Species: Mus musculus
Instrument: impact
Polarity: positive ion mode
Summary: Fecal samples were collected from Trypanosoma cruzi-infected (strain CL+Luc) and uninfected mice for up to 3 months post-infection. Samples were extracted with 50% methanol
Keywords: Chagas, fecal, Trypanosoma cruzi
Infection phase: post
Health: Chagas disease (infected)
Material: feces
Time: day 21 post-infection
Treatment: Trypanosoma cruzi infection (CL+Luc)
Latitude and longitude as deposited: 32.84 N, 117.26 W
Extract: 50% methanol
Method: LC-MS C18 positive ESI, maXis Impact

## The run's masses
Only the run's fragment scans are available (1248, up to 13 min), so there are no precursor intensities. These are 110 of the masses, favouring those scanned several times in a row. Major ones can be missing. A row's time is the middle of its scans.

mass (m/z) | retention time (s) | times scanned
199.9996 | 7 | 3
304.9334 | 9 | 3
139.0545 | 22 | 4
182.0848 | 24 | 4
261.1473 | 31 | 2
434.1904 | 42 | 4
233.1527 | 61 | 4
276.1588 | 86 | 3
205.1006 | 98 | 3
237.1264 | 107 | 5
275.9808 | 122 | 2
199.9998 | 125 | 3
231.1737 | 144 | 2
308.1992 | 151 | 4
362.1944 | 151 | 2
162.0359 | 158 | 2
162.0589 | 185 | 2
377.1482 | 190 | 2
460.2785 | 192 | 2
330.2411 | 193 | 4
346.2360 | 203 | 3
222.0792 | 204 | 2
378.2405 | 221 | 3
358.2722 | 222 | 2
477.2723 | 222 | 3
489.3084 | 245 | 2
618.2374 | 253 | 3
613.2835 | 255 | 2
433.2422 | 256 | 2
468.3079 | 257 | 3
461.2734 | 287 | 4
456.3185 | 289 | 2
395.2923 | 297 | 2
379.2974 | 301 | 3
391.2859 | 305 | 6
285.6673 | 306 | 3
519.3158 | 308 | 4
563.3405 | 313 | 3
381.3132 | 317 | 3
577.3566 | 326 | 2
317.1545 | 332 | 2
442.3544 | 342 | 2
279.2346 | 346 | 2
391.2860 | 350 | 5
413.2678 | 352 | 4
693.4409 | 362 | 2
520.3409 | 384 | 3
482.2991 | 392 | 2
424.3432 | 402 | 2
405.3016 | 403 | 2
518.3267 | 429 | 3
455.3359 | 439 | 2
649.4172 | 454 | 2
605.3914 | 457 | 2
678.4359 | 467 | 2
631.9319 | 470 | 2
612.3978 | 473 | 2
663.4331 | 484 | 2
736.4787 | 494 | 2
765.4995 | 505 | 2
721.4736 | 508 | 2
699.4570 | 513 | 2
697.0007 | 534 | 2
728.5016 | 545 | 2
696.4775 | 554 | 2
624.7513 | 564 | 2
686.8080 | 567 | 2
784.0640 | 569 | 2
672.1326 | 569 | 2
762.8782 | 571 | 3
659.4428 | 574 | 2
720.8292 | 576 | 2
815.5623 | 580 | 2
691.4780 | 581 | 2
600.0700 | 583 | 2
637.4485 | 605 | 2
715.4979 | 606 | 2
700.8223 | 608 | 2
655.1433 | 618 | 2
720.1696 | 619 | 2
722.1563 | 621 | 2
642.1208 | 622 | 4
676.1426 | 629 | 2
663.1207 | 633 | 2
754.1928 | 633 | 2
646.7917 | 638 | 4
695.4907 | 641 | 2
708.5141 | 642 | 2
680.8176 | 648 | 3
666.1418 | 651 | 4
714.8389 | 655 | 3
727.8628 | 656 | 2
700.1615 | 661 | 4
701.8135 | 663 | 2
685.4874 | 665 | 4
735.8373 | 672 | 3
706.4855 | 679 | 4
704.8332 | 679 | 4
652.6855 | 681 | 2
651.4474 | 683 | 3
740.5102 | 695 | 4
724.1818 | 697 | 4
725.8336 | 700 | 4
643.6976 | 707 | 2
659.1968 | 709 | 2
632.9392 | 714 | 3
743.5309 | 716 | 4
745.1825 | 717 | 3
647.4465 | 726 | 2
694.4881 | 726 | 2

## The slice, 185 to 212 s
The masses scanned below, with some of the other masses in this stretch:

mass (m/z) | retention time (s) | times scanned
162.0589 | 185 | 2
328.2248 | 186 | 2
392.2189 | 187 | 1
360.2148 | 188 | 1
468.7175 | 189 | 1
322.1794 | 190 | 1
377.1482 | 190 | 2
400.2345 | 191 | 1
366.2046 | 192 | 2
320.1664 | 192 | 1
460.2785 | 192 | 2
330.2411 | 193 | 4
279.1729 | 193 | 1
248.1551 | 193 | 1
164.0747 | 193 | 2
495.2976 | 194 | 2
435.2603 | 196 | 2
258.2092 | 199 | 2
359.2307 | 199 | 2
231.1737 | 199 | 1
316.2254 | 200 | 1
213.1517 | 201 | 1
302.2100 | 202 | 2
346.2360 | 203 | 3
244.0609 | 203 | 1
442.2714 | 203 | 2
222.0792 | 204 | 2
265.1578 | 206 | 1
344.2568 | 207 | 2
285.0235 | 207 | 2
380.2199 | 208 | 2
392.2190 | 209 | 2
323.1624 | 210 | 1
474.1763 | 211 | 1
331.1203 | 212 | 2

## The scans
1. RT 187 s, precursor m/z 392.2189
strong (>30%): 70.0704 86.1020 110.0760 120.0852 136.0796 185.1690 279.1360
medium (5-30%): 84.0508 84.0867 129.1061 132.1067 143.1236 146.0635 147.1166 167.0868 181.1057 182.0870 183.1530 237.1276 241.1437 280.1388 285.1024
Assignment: Best ion formula, uncertain: C20H30N3O5+. This scan alone may not settle the call. Much of the strong signal is not assigned to this ion.

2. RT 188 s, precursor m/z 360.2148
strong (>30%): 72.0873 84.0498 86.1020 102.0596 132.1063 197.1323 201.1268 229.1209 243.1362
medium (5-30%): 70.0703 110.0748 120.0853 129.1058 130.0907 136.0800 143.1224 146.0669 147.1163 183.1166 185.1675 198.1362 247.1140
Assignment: Likely formula C16H29N3O6 ([M+H]+, ion C16H30N3O6+). Much of the strong signal is not assigned to this ion.

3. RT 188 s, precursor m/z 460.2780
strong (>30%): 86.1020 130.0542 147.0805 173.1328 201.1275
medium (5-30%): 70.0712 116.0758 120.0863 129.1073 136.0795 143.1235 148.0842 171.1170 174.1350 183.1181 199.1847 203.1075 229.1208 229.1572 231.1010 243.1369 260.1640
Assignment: Best ion formula, uncertain: C20H38N5O7+.
Assigned peaks:
243.1369 = C11H19N2O4+
229.1572 = C11H21N2O3+
229.1208 = C10H17N2O4+
203.1075 = C13H15O2+
201.1275 = C14H17O+
183.1181 = C14H15+
173.1328 = C13H17+
171.1170 = C13H15+
147.0805 = C10H11O+

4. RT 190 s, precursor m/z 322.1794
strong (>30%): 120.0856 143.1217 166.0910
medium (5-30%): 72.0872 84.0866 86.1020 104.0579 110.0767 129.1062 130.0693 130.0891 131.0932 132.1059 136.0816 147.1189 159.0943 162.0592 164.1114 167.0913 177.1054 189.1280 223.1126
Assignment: The ion is C16H24N3O4+. This scan alone may not settle the call. Much of the strong signal is not assigned to this ion.

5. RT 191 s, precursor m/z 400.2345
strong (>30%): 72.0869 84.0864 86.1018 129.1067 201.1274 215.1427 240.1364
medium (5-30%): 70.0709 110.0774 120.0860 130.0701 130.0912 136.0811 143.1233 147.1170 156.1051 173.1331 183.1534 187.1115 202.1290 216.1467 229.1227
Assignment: Not annotated.

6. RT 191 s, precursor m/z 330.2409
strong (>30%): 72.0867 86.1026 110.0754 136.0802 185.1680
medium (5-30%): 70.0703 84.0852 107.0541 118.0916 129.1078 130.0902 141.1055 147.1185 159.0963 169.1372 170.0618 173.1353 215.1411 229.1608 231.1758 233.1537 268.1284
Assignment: Best ion formula, uncertain: C16H32N3O4+. This scan alone may not settle the call. Much of the strong signal is not assigned to this ion.

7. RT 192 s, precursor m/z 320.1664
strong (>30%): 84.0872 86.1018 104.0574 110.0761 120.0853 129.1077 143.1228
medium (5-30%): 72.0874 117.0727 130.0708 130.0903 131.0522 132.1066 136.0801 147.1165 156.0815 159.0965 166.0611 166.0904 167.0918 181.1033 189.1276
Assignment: Best ion formula, uncertain: C13H26N3O4S+. This scan alone may not settle the call. Much of the strong signal is not assigned to this ion.

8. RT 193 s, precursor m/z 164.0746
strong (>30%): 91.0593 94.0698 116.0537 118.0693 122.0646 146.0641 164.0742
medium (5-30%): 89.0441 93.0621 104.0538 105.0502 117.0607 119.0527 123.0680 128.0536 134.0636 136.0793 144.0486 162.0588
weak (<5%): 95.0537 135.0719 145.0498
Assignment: Best ion formula, uncertain: C6H14NO2S+. This scan alone may not settle the call.
Assigned peaks:
164.0742 = precursor
146.0641 = C6H12NOS+ (loss of H2O)
136.0793 = C5H14NOS+ (loss of CO)
134.0636 = C5H12NOS+ (loss of CH2O)
128.0536 = C6H10NS+ (loss of 2 H2O)
122.0646 = C4H12NOS+ (loss of C2H2O)
119.0527 = C5H11OS+ (loss of CH3NO)
118.0693 = C5H12NS+ (loss of CH2O2)
116.0537 = C5H10NS+ (loss of CH4O2)
104.0538 = C4H10NS+ (loss of C2H4O2)
91.0593 = C4H11S+ (loss of C2H3NO2)

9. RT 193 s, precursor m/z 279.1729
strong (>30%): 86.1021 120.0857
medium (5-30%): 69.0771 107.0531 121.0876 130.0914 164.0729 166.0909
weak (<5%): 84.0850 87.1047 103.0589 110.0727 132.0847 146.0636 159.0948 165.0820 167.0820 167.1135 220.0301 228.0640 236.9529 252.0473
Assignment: The ion is C15H23N2O3+. This scan alone may not settle the call. Much of the strong signal is not assigned to this ion.

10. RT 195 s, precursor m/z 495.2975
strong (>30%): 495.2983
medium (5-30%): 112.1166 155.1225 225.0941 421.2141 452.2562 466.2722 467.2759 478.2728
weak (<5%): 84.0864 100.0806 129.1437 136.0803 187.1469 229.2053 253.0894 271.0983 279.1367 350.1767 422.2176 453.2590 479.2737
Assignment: Likely formula C28H38N4O4 ([M+H]+, ion C28H39N4O4+).
Possible structures for C28H38N4O4 [M+H]+ (probability):
O=C1CC2NCCCNCCCCN(CCCN1)C(=O)CCc1ccc(O)c(c1)Oc1ccc2cc1 (in silico): 0.17
other: 0.83
Assigned peaks:
495.2983 = precursor
478.2728 = C28H36N3O4+ (loss of NH3)
466.2722 = C27H36N3O4+ (loss of CH3N)
452.2562 = C26H34N3O4+ (loss of C2H5N)
421.2141 = C25H29N2O4+ (loss of C3H10N2)
350.1767 = C22H24NO3+
279.1367 = C14H19N2O4+
225.0941 = C15H13O2+

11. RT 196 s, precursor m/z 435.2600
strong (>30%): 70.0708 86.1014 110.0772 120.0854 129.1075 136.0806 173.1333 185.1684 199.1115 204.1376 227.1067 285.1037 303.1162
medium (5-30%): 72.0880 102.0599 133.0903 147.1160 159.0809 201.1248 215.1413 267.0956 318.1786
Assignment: Best ion formula, uncertain: C22H35N4O5+. This spectrum alone may not be enough to confirm it.

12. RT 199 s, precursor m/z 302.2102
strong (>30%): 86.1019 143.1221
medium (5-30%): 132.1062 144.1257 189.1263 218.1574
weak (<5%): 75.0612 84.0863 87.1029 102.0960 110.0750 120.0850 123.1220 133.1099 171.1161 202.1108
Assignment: Best ion formula, uncertain: C14H28N3O4+. Much of the strong signal is not assigned to this ion.

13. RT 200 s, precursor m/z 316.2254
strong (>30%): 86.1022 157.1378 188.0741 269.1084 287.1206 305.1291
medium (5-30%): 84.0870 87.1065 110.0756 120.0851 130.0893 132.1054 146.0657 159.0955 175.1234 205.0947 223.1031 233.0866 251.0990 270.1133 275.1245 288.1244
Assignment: Best ion formula, uncertain: C15H30N3O4+. This scan alone may not settle the call. Much of the strong signal is not assigned to this ion.

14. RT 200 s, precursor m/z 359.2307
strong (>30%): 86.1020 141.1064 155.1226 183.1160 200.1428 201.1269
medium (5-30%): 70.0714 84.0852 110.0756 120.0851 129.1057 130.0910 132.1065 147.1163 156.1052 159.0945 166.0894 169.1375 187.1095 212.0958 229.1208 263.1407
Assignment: Best ion formula, uncertain: C16H31N4O5+. This scan alone may not settle the call. Much of the strong signal is not assigned to this ion.

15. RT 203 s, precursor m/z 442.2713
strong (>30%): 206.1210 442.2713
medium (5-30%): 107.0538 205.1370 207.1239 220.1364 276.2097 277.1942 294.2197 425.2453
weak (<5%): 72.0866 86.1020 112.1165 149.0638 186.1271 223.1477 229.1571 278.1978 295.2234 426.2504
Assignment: Best ion formula, uncertain: C25H36N3O4+. This scan alone may not settle the call. Much of the strong signal is not assigned to this ion.

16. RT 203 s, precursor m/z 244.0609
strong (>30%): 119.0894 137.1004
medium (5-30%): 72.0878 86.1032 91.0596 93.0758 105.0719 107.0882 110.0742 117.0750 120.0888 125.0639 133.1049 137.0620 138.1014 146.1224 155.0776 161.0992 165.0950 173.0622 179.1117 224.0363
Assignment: Best ion formula, uncertain: C8H15NNaO4S+. Another ion of the same compound would help confirm this. Much of the strong signal is not assigned to this ion.

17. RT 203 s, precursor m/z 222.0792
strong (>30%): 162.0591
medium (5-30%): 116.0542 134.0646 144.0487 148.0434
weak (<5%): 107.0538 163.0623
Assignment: Likely formula C8H15NO4S ([M+H]+, ion C8H16NO4S+).
Assigned peaks:
162.0591 = C6H12NO2S+ (loss of C2H4O2)
148.0434 = C5H10NO2S+ (loss of C3H6O2)
144.0487 = C6H10NOS+ (loss of C2H6O3)
134.0646 = C5H12NOS+ (loss of C3H4O3)
116.0542 = C5H10NS+
107.0538 = C4H11OS+

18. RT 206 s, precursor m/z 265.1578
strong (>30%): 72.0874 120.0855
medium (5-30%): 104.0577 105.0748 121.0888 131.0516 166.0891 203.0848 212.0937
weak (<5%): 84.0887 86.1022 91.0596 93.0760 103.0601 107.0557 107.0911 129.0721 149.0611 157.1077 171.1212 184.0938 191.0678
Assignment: The ion is C14H21N2O3+. Much of the strong signal is not assigned to this ion.

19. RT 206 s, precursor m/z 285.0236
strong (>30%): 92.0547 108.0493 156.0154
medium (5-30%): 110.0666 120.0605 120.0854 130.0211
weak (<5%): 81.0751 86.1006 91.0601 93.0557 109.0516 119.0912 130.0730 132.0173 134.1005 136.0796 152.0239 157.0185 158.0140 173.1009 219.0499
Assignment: Likely Sulfachloropyridazine, Nc1ccc(S(=O)(=O)Nc2ccc(Cl)nn2)cc1 (C10H9ClN4O2S, [M+H]+). Much of the strong signal is not assigned to this ion.

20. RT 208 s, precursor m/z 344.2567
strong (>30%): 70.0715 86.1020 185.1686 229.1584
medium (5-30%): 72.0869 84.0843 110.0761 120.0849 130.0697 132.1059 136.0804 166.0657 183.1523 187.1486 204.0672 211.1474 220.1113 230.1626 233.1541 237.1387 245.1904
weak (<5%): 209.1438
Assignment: Likely formula C17H33N3O4 ([M+H]+, ion C17H34N3O4+). Much of the strong signal is not assigned to this ion.

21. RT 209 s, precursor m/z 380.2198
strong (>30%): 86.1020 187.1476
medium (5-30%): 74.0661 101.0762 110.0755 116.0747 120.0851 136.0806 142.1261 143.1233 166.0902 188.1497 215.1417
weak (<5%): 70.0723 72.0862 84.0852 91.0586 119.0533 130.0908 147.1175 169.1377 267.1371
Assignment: The ion is C19H30N3O5+. This scan alone may not settle the call. Much of the strong signal is not assigned to this ion.

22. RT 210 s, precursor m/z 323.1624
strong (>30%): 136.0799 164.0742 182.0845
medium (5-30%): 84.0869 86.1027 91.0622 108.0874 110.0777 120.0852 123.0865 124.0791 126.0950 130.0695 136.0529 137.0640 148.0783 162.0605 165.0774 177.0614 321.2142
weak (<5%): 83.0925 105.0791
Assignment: Best ion formula, uncertain: C16H23N2O5+. Much of the strong signal is not assigned to this ion.

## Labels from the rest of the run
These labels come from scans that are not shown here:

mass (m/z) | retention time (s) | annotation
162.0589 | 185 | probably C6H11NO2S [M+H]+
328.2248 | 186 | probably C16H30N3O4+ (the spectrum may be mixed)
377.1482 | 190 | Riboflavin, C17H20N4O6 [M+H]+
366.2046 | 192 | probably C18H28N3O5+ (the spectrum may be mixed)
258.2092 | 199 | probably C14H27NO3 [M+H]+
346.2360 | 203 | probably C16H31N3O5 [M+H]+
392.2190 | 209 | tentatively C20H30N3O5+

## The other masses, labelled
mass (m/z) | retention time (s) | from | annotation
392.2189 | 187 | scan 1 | tentatively C20H30N3O5+ (the spectrum may be mixed)
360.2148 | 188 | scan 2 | probably C16H29N3O6 [M+H]+ (the spectrum may be mixed)
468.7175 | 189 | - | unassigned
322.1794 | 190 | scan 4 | probably C16H24N3O4+ (the spectrum may be mixed)
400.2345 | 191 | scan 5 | unassigned
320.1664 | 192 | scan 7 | tentatively C13H26N3O4S+ (the spectrum may be mixed)
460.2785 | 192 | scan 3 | tentatively C20H38N5O7+
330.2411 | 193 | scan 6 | tentatively C16H32N3O4+ (the spectrum may be mixed)
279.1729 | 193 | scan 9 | probably C15H23N2O3+ (the spectrum may be mixed)
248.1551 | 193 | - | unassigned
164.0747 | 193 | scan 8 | tentatively C6H14NO2S+
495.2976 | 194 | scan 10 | probably C28H38N4O4 [M+H]+
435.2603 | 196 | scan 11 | tentatively C22H35N4O5+
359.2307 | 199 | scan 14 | tentatively C16H31N4O5+ (the spectrum may be mixed)
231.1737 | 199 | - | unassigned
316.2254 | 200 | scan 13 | tentatively C15H30N3O4+ (the spectrum may be mixed)
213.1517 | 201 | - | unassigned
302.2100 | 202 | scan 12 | tentatively C14H28N3O4+ (the spectrum may be mixed)
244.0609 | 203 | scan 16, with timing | probably [M+Na]+ of the molecule that gives 222.0792 (C8H15NO4S)
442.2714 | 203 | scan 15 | tentatively C25H36N3O4+ (the spectrum may be mixed)
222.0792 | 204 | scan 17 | probably C8H15NO4S [M+H]+
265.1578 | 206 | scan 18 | probably C14H21N2O3+ (the spectrum may be mixed)
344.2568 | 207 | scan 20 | probably C17H33N3O4 [M+H]+ (the spectrum may be mixed)
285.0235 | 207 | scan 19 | likely Sulfachloropyridazine, C10H9ClN4O2S [M+H]+ (the spectrum may be mixed), often an added standard
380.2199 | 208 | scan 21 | probably C19H30N3O5+ (the spectrum may be mixed)
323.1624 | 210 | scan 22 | tentatively C16H23N2O5+ (the spectrum may be mixed)
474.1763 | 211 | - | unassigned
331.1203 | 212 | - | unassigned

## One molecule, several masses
- At 204 s, 2 masses probably come from one molecule, C8H15NO4S: 222.0792 [M+H]+ and 244.0609 [M+Na]+.